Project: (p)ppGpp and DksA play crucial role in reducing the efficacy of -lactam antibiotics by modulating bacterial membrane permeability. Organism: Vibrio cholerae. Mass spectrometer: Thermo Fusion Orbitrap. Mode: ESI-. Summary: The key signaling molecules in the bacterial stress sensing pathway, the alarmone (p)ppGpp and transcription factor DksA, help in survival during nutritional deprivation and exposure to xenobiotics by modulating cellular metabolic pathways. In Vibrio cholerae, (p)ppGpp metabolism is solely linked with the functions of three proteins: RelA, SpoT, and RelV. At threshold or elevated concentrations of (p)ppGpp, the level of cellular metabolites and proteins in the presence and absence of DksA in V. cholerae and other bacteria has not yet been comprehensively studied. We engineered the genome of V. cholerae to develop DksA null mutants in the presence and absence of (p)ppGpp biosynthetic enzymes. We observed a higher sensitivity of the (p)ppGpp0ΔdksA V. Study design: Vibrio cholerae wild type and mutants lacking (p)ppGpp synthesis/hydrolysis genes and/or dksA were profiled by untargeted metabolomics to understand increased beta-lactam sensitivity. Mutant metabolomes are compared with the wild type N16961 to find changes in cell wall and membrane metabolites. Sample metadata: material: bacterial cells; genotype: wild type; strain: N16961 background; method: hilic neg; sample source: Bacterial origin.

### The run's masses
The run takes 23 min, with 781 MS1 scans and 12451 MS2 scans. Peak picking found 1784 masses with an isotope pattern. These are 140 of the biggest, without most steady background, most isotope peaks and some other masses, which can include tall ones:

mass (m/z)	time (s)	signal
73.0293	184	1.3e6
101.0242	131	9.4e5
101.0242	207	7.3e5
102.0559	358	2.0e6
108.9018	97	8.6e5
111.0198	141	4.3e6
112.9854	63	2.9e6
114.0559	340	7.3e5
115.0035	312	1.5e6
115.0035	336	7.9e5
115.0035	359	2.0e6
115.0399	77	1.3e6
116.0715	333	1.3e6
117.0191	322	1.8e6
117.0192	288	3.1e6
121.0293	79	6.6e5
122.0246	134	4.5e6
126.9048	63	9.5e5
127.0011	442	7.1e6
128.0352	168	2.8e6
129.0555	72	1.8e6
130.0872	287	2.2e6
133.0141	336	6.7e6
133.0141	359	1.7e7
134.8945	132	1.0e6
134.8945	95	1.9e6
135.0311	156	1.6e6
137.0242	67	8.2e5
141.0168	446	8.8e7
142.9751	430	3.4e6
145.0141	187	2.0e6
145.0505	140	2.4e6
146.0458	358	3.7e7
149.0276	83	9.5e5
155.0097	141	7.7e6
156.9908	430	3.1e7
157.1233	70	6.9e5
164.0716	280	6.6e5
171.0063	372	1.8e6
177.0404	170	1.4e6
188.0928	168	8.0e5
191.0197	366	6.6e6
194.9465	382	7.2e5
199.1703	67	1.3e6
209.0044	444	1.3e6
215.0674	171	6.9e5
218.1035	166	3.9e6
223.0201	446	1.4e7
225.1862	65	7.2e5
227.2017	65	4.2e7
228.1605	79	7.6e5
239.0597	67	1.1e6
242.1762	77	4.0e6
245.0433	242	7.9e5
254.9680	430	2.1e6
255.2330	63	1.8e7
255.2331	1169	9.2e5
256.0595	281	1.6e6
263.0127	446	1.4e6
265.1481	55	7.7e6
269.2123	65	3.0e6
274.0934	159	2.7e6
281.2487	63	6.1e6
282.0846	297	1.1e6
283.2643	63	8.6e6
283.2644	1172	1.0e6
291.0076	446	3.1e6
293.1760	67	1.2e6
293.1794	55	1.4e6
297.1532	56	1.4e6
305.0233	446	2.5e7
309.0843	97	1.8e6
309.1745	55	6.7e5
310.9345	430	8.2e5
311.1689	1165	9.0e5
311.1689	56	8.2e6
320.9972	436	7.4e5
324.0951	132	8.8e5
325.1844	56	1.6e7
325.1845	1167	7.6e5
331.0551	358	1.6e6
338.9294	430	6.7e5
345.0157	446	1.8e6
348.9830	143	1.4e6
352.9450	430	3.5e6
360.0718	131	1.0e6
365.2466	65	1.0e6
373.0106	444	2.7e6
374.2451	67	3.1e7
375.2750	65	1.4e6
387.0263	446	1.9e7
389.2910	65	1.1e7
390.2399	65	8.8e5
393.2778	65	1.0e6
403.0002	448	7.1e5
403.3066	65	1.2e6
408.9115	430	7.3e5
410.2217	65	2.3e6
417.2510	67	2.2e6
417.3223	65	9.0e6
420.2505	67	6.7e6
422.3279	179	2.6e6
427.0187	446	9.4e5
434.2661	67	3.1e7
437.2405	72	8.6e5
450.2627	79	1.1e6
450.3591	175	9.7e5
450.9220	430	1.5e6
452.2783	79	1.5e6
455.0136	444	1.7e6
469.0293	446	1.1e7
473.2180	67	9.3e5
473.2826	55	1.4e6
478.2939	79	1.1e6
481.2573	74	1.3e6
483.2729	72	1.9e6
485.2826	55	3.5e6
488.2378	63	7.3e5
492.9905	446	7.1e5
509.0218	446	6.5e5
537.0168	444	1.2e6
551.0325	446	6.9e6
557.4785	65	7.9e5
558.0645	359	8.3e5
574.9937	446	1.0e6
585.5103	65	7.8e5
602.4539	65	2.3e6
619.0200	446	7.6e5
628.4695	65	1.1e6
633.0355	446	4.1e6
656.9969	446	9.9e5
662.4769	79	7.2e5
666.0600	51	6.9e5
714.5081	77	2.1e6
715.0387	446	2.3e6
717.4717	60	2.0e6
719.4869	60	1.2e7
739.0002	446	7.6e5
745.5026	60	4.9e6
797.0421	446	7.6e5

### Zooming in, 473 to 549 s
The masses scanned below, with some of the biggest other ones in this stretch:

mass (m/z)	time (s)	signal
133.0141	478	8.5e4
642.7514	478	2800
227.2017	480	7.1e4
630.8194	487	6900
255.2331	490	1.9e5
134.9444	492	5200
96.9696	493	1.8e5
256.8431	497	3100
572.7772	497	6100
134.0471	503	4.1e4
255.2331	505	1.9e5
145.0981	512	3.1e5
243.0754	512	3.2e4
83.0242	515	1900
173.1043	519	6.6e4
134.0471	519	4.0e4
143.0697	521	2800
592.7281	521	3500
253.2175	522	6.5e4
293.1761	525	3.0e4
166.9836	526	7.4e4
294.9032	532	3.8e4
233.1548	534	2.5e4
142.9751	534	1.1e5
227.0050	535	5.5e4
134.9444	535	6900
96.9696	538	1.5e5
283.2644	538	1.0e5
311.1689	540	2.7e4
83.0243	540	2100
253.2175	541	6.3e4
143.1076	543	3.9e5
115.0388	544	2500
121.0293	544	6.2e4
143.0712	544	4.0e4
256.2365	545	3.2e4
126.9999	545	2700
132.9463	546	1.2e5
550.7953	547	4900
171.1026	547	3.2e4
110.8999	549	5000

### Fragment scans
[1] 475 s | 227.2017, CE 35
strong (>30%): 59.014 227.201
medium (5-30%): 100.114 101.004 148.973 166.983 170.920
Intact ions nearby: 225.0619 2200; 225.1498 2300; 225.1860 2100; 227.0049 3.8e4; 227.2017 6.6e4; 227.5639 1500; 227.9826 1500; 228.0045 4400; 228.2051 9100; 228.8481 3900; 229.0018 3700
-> Likely formula C14H28O2 ([M-H]-, ion C14H27O2-). Estimated probability 0.94. Class: Fatty Acyls.
Peak formulas, by exact mass:
  m/z 227.201 C14H27O2- precursor
  m/z 59.014 C2H3O2-
Ranked candidates for C14H28O2 [M-H]-:
  Dodecyl acetate, CCCCCCCCCCCCOC(C)=O (0.11)
  Myristic acid, CCCCCCCCCCCCCC(=O)O (0.10)
  other (0.79)

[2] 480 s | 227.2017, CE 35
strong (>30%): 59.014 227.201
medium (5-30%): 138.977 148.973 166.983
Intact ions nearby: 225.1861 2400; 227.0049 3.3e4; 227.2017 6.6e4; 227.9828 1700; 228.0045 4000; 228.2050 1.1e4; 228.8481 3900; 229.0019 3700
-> Likely formula C14H28O2 ([M-H]-, ion C14H27O2-). Estimated probability 0.94. Class: Fatty Acyls.
Peak formulas, by exact mass:
  m/z 227.201 C14H27O2- precursor
  m/z 59.014 C2H3O2-
Ranked candidates for C14H28O2 [M-H]-:
  Dodecyl acetate, CCCCCCCCCCCCOC(C)=O (0.11)
  Myristic acid, CCCCCCCCCCCCCC(=O)O (0.10)
  other (0.79)

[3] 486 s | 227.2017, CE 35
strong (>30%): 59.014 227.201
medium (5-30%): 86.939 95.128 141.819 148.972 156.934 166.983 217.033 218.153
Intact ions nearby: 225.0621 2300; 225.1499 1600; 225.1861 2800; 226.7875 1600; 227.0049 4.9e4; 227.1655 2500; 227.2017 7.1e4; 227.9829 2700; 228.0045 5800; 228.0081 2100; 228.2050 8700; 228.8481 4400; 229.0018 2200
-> Likely formula C14H28O2 ([M-H]-, ion C14H27O2-). Estimated probability 0.92. Class: Fatty Acyls.
Peak formulas, by exact mass:
  m/z 227.201 C14H27O2- precursor
  m/z 59.014 C2H3O2-
Ranked candidates for C14H28O2 [M-H]-:
  Dodecyl acetate, CCCCCCCCCCCCOC(C)=O (0.11)
  Myristic acid, CCCCCCCCCCCCCC(=O)O (0.10)
  other (0.79)

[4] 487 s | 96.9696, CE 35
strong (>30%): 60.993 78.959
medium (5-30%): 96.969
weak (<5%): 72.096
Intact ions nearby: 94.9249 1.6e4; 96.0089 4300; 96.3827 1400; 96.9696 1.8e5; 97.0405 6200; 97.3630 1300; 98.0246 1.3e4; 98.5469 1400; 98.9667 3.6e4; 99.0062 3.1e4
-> The ion is H2O4P-. May be an in-source fragment. Estimated probability 0.95.
Peak formulas, by exact mass:
  m/z 96.969 H2O4P- precursor
  m/z 78.959 O3P- (H2O lost)

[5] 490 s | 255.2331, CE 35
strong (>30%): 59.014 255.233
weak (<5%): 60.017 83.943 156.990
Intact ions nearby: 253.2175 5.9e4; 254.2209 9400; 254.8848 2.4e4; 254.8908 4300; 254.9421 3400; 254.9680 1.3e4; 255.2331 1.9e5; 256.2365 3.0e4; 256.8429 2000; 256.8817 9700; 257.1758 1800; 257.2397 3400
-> Likely formula C16H32O2 ([M-H]-, ion C16H31O2-). Estimated probability 0.94. Class: Fatty Acyls.
Peak formulas, by exact mass:
  m/z 255.233 C16H31O2- precursor
  m/z 59.014 C2H3O2-

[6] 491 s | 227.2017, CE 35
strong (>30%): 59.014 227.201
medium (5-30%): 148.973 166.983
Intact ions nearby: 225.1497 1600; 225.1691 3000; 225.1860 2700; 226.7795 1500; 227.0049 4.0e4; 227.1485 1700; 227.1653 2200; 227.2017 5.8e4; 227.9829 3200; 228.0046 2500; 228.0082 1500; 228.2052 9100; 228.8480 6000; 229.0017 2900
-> Likely formula C14H28O2 ([M-H]-, ion C14H27O2-). Estimated probability 0.94. Class: Fatty Acyls.
Peak formulas, by exact mass:
  m/z 227.201 C14H27O2- precursor
  m/z 59.014 C2H3O2-
Ranked candidates for C14H28O2 [M-H]-:
  Dodecyl acetate, CCCCCCCCCCCCOC(C)=O (0.11)
  Myristic acid, CCCCCCCCCCCCCC(=O)O (0.10)
  other (0.79)

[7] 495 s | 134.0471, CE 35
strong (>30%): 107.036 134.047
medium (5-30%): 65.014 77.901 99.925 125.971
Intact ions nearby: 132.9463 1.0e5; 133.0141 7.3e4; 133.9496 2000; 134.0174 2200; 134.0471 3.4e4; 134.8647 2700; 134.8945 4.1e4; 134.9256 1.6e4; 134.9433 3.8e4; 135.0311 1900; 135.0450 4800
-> The ion is C5H4N5-. Estimated probability 1.00.
Peak formulas, by exact mass:
  m/z 134.047 C5H4N5- precursor
  m/z 107.036 C4H3N4- (HCN lost)
  m/z 65.014 C3HN2- (C2H3N3 lost)

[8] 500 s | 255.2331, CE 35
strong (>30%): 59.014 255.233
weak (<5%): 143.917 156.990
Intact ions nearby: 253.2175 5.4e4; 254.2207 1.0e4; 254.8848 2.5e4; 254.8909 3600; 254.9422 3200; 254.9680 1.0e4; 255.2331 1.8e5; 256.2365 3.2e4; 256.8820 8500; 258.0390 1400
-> Likely formula C16H32O2 ([M-H]-, ion C16H31O2-). Estimated probability 0.93.
Peak formulas, by exact mass:
  m/z 255.233 C16H31O2- precursor
  m/z 59.014 C2H3O2-
Ranked candidates for C16H32O2 [M-H]-:
  Tetradecyl acetate, CCCCCCCCCCCCCCOC(C)=O (0.13)
  tetradecan-2-yl acetate, CCCCCCCCCCCCC(C)OC(C)=O (0.03)
  other (0.84)

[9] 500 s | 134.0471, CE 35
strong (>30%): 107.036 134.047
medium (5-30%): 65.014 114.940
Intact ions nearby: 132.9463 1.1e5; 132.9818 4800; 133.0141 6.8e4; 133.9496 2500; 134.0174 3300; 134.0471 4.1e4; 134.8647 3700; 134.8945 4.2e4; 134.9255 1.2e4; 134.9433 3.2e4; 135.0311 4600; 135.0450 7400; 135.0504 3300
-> The ion is C5H4N5-. Estimated probability 1.00.
Peak formulas, by exact mass:
  m/z 134.047 C5H4N5- precursor
  m/z 107.036 C4H3N4- (HCN lost)
  m/z 65.014 C3HN2- (C2H3N3 lost)

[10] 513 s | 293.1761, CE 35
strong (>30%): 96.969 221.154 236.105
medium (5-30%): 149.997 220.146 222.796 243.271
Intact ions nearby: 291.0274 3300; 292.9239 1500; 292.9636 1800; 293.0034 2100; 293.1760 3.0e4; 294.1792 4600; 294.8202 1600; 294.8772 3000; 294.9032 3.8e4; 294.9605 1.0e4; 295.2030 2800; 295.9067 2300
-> The ion is C17H25O4-. Estimated probability 1.00.
Peak formulas, by exact mass:
  m/z 236.105 C13H16O4-•
  m/z 221.154 C14H21O2- (C3H4O2 lost)
  m/z 220.146 C14H20O2-•

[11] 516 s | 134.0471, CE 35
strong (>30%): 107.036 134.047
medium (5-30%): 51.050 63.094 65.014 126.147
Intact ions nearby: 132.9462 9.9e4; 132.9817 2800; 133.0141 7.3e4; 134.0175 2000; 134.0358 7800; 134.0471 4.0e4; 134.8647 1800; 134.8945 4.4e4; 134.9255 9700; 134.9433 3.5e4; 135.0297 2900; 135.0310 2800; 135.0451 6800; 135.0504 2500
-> The ion is C5H4N5-. Estimated probability 1.00.
Peak formulas, by exact mass:
  m/z 134.047 C5H4N5- precursor
  m/z 107.036 C4H3N4- (HCN lost)
  m/z 65.014 C3HN2- (C2H3N3 lost)

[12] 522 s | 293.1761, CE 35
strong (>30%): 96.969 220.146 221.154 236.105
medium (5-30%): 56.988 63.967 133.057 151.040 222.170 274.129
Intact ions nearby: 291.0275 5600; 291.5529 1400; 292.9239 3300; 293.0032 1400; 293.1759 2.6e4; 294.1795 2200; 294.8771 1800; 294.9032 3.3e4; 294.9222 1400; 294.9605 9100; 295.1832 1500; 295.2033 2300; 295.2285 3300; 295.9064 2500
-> The ion is C17H25O4-. Estimated probability 1.00.
Peak formulas, by exact mass:
  m/z 236.105 C13H16O4-•
  m/z 221.154 C14H21O2- (C3H4O2 lost)
  m/z 220.146 C14H20O2-•
  m/z 151.040 C8H7O3-

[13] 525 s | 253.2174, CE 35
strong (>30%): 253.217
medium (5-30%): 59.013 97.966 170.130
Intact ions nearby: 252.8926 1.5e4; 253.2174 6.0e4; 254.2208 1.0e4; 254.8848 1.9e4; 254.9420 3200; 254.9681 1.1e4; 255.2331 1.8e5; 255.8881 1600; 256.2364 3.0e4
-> The ion is C16H29O2-. Estimated probability 1.00.
Peak formulas, by exact mass:
  m/z 253.217 C16H29O2- precursor
  m/z 59.013 C2H3O2-
Ranked candidates for C16H30O2 [M-H]-:
  11Z-Tetradecenyl acetate, CCC=CCCCCCCCCCCOC(C)=O (0.25)
  other (0.75)

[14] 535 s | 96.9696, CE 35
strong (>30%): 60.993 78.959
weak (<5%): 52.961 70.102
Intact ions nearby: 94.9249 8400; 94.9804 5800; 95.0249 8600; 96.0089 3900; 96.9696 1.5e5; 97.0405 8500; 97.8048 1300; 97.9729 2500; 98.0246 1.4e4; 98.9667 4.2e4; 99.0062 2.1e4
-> Likely formula CH3ClO3 ([M-H]-, ion CH2ClO3-). This scan alone may not settle the call. Estimated probability 0.71.
Peak formulas, by exact mass:
  m/z 78.959 CClO2- (H2O lost)
  m/z 60.993 CHO3- (HCl lost)
Ranked candidates:
  chloromethanetriol, OC(O)(O)Cl as [M-H]- (0.25)
  Carbonic acid, O=C(O)O as [M+Cl]- (0.05)
  other (0.70)

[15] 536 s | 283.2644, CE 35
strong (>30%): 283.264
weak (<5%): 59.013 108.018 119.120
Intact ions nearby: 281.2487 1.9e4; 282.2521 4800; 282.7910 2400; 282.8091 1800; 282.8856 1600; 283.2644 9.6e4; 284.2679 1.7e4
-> The ion is C18H35O2-.

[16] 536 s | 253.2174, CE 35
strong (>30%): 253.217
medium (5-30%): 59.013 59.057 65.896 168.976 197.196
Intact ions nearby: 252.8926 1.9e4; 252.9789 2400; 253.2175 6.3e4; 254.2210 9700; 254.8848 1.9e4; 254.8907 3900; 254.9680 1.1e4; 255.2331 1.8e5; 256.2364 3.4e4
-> Tentative composition C16H29O2-.

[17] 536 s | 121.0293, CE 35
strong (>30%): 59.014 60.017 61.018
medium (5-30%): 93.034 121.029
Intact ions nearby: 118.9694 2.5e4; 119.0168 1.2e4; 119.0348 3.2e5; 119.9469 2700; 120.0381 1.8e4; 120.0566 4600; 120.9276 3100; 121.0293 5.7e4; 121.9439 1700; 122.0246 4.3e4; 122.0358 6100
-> Likely formula C7H6O2 ([M-H]-, ion C7H5O2-).

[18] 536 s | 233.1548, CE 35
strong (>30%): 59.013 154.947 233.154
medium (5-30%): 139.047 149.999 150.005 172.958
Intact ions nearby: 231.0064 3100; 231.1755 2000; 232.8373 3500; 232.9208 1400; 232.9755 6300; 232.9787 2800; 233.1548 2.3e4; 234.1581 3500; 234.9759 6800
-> The ion is C15H21O2-. This scan alone may not settle the call.

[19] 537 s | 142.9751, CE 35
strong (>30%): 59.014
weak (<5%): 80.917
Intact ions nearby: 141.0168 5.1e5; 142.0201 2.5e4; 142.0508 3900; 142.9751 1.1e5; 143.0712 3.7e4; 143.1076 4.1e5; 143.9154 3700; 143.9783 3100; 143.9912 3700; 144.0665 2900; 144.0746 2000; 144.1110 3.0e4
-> Tentative composition C2H4ClO5-. Another ion of the same compound would help confirm this. Estimated probability 0.60. The spectrum may be mixed.

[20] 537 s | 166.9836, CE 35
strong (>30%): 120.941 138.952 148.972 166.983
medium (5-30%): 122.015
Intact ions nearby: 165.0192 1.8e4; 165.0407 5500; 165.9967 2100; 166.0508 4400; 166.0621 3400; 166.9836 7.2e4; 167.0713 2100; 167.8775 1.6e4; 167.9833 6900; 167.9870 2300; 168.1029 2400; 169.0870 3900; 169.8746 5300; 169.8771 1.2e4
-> Reads as inorganic or metal-containing ion. Estimated probability 0.65.

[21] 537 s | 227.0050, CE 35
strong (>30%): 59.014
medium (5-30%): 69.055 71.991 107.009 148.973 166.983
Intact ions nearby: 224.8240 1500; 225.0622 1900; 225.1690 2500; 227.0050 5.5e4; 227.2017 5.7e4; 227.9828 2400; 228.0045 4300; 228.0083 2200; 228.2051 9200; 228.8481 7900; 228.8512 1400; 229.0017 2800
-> Candidate ion formulas, none certain: C8H8N2O2PS-, score 0.19. The spectrum may be mixed.

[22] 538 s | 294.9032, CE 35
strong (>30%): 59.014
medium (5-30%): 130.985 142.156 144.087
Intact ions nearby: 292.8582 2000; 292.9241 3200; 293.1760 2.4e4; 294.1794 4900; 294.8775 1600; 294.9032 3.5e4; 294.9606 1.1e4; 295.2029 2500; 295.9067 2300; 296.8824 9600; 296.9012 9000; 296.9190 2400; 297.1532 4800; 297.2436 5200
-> Likely salt cluster ion: C4H6O8ClK2-. This scan alone may not settle the call. Estimated probability 0.95.

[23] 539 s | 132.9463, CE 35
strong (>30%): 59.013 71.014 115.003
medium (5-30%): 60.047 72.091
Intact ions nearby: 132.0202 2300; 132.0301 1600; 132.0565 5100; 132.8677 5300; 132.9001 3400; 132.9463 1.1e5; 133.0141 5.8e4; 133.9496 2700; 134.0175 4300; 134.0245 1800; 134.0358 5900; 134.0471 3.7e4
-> No annotation.

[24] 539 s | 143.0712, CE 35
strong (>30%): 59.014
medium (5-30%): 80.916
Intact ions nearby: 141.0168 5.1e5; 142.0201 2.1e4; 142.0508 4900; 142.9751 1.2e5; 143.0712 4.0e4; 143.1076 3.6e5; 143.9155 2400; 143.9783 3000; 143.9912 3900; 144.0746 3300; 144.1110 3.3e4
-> Likely formula C7H12O3 ([M-H]-, ion C7H11O3-). Estimated probability 0.77. The spectrum may be mixed.
Peak formulas, by exact mass:
  m/z 59.014 C2H3O2- (C5H8O lost)

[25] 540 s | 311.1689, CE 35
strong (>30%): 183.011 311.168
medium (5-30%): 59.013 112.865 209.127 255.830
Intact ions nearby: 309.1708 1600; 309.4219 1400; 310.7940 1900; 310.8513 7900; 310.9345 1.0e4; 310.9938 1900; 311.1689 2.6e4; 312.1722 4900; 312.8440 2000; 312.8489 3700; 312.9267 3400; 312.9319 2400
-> Likely formula C17H28O3S ([M-H]-, ion C17H27O3S-). This scan alone may not settle the call. Estimated probability 0.70.
Peak formulas, by exact mass:
  m/z 311.168 C17H27O3S- precursor
  m/z 183.011 C8H7O3S-
  m/z 59.013 C2H3O2-
Ranked candidates for C17H28O3S [M-H]-:
  4-undecan-3-ylbenzenesulfonic acid, CCCCCCCCC(CC)c1ccc(S(=O)(=O)O)cc1 (0.07)
  4-undecylbenzenesulfonic acid, CCCCCCCCCCCc1ccc(S(=O)(=O)O)cc1 (0.05)
  C11-LAS, CCCCCCC(CCCC)c1ccc(S(=O)(=O)O)cc1 (0.04)
  other (0.84)

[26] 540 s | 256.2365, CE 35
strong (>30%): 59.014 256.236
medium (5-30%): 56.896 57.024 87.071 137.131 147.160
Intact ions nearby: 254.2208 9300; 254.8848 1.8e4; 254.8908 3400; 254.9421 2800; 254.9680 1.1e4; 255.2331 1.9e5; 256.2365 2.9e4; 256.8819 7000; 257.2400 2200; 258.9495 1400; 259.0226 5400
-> Likely formula C16H32O2 ([M-H]-, ion C16H31O2-). The selected precursor is its M+1 isotope peak. Estimated probability 0.79.

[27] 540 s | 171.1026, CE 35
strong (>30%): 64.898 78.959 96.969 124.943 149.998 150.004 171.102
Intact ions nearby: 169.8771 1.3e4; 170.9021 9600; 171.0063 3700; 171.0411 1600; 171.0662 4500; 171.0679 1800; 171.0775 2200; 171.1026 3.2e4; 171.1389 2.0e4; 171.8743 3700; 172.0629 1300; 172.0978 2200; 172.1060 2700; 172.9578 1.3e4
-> Tentative composition C9H15O3-. This scan alone may not settle the call. Much of the strong signal is not assigned to this ion. The spectrum may be mixed.

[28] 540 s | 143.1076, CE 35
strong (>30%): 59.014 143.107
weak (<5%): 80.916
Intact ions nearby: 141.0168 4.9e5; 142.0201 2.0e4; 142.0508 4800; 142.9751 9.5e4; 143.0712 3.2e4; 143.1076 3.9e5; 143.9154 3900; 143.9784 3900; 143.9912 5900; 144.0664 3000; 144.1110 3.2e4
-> Likely formula C8H16O2 ([M-H]-, ion C8H15O2-). Estimated probability 0.79.
Peak formulas, by exact mass:
  m/z 143.107 C8H15O2- precursor
  m/z 59.014 C2H3O2- (C6H12 lost)
Ranked candidates for C8H16O2 [M-H]-:
  Hexyl acetate, CCCCCCOC(C)=O (0.15)
  octanoate, CCCCCCCC(=O)O (0.10)
  other (0.75)

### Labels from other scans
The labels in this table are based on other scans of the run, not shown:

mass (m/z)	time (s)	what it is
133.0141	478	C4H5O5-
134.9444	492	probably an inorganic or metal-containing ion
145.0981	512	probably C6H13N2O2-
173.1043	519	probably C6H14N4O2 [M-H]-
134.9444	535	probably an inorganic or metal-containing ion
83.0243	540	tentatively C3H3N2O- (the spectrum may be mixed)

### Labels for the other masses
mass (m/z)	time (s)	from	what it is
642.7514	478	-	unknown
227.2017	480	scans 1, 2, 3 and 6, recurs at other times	probably C14H28O2 [M-H]- (perhaps background, or a peak's tail)
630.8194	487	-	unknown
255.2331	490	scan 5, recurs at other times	probably C16H32O2 [M-H]- (perhaps background, or a peak's tail)
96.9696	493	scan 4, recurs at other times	probably H2O4P- (perhaps background, or a peak's tail)
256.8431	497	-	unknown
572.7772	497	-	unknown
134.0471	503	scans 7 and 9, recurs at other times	C5H4N5- (perhaps background, or a peak's tail)
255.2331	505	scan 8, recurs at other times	probably C16H32O2 [M-H]- (perhaps background, or a peak's tail)
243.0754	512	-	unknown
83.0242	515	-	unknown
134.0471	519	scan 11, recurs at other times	C5H4N5- (perhaps background, or a peak's tail)
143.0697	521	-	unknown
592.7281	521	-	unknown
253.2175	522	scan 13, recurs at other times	C16H29O2- (perhaps background, or a peak's tail)
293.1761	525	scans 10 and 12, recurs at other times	C17H25O4- (perhaps background, or a peak's tail)
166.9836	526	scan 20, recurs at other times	probably an inorganic or metal-containing ion (perhaps background, or a peak's tail)
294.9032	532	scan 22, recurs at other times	probably a salt cluster ion (perhaps background, or a peak's tail)
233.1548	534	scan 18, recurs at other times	probably C15H21O2- (perhaps background, or a peak's tail)
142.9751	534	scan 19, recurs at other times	tentatively C2H4ClO5- (the spectrum may be mixed) (perhaps background, or a peak's tail)
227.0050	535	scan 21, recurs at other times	unknown (perhaps background, or a peak's tail)
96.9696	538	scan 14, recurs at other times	probably CH3ClO3 [M-H]- (perhaps background, or a peak's tail)
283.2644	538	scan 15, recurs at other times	probably C18H35O2- (perhaps background, or a peak's tail)
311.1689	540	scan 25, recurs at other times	probably C17H28O3S [M-H]- (perhaps background, or a peak's tail)
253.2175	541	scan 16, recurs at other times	tentatively C16H29O2- (perhaps background, or a peak's tail)
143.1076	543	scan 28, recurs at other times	probably C8H16O2 [M-H]- (perhaps background, or a peak's tail)
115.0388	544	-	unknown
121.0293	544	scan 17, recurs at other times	probably C7H6O2 [M-H]- (perhaps background, or a peak's tail)
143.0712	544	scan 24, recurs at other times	probably C7H12O3 [M-H]- (the spectrum may be mixed) (perhaps background, or a peak's tail)
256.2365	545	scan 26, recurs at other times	perhaps an isotope peak of C16H31O2- (perhaps background, or a peak's tail)
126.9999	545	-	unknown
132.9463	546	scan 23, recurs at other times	unknown (perhaps background, or a peak's tail)
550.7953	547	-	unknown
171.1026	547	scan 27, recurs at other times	tentatively C9H15O3- (the spectrum may be mixed) (perhaps background, or a peak's tail)
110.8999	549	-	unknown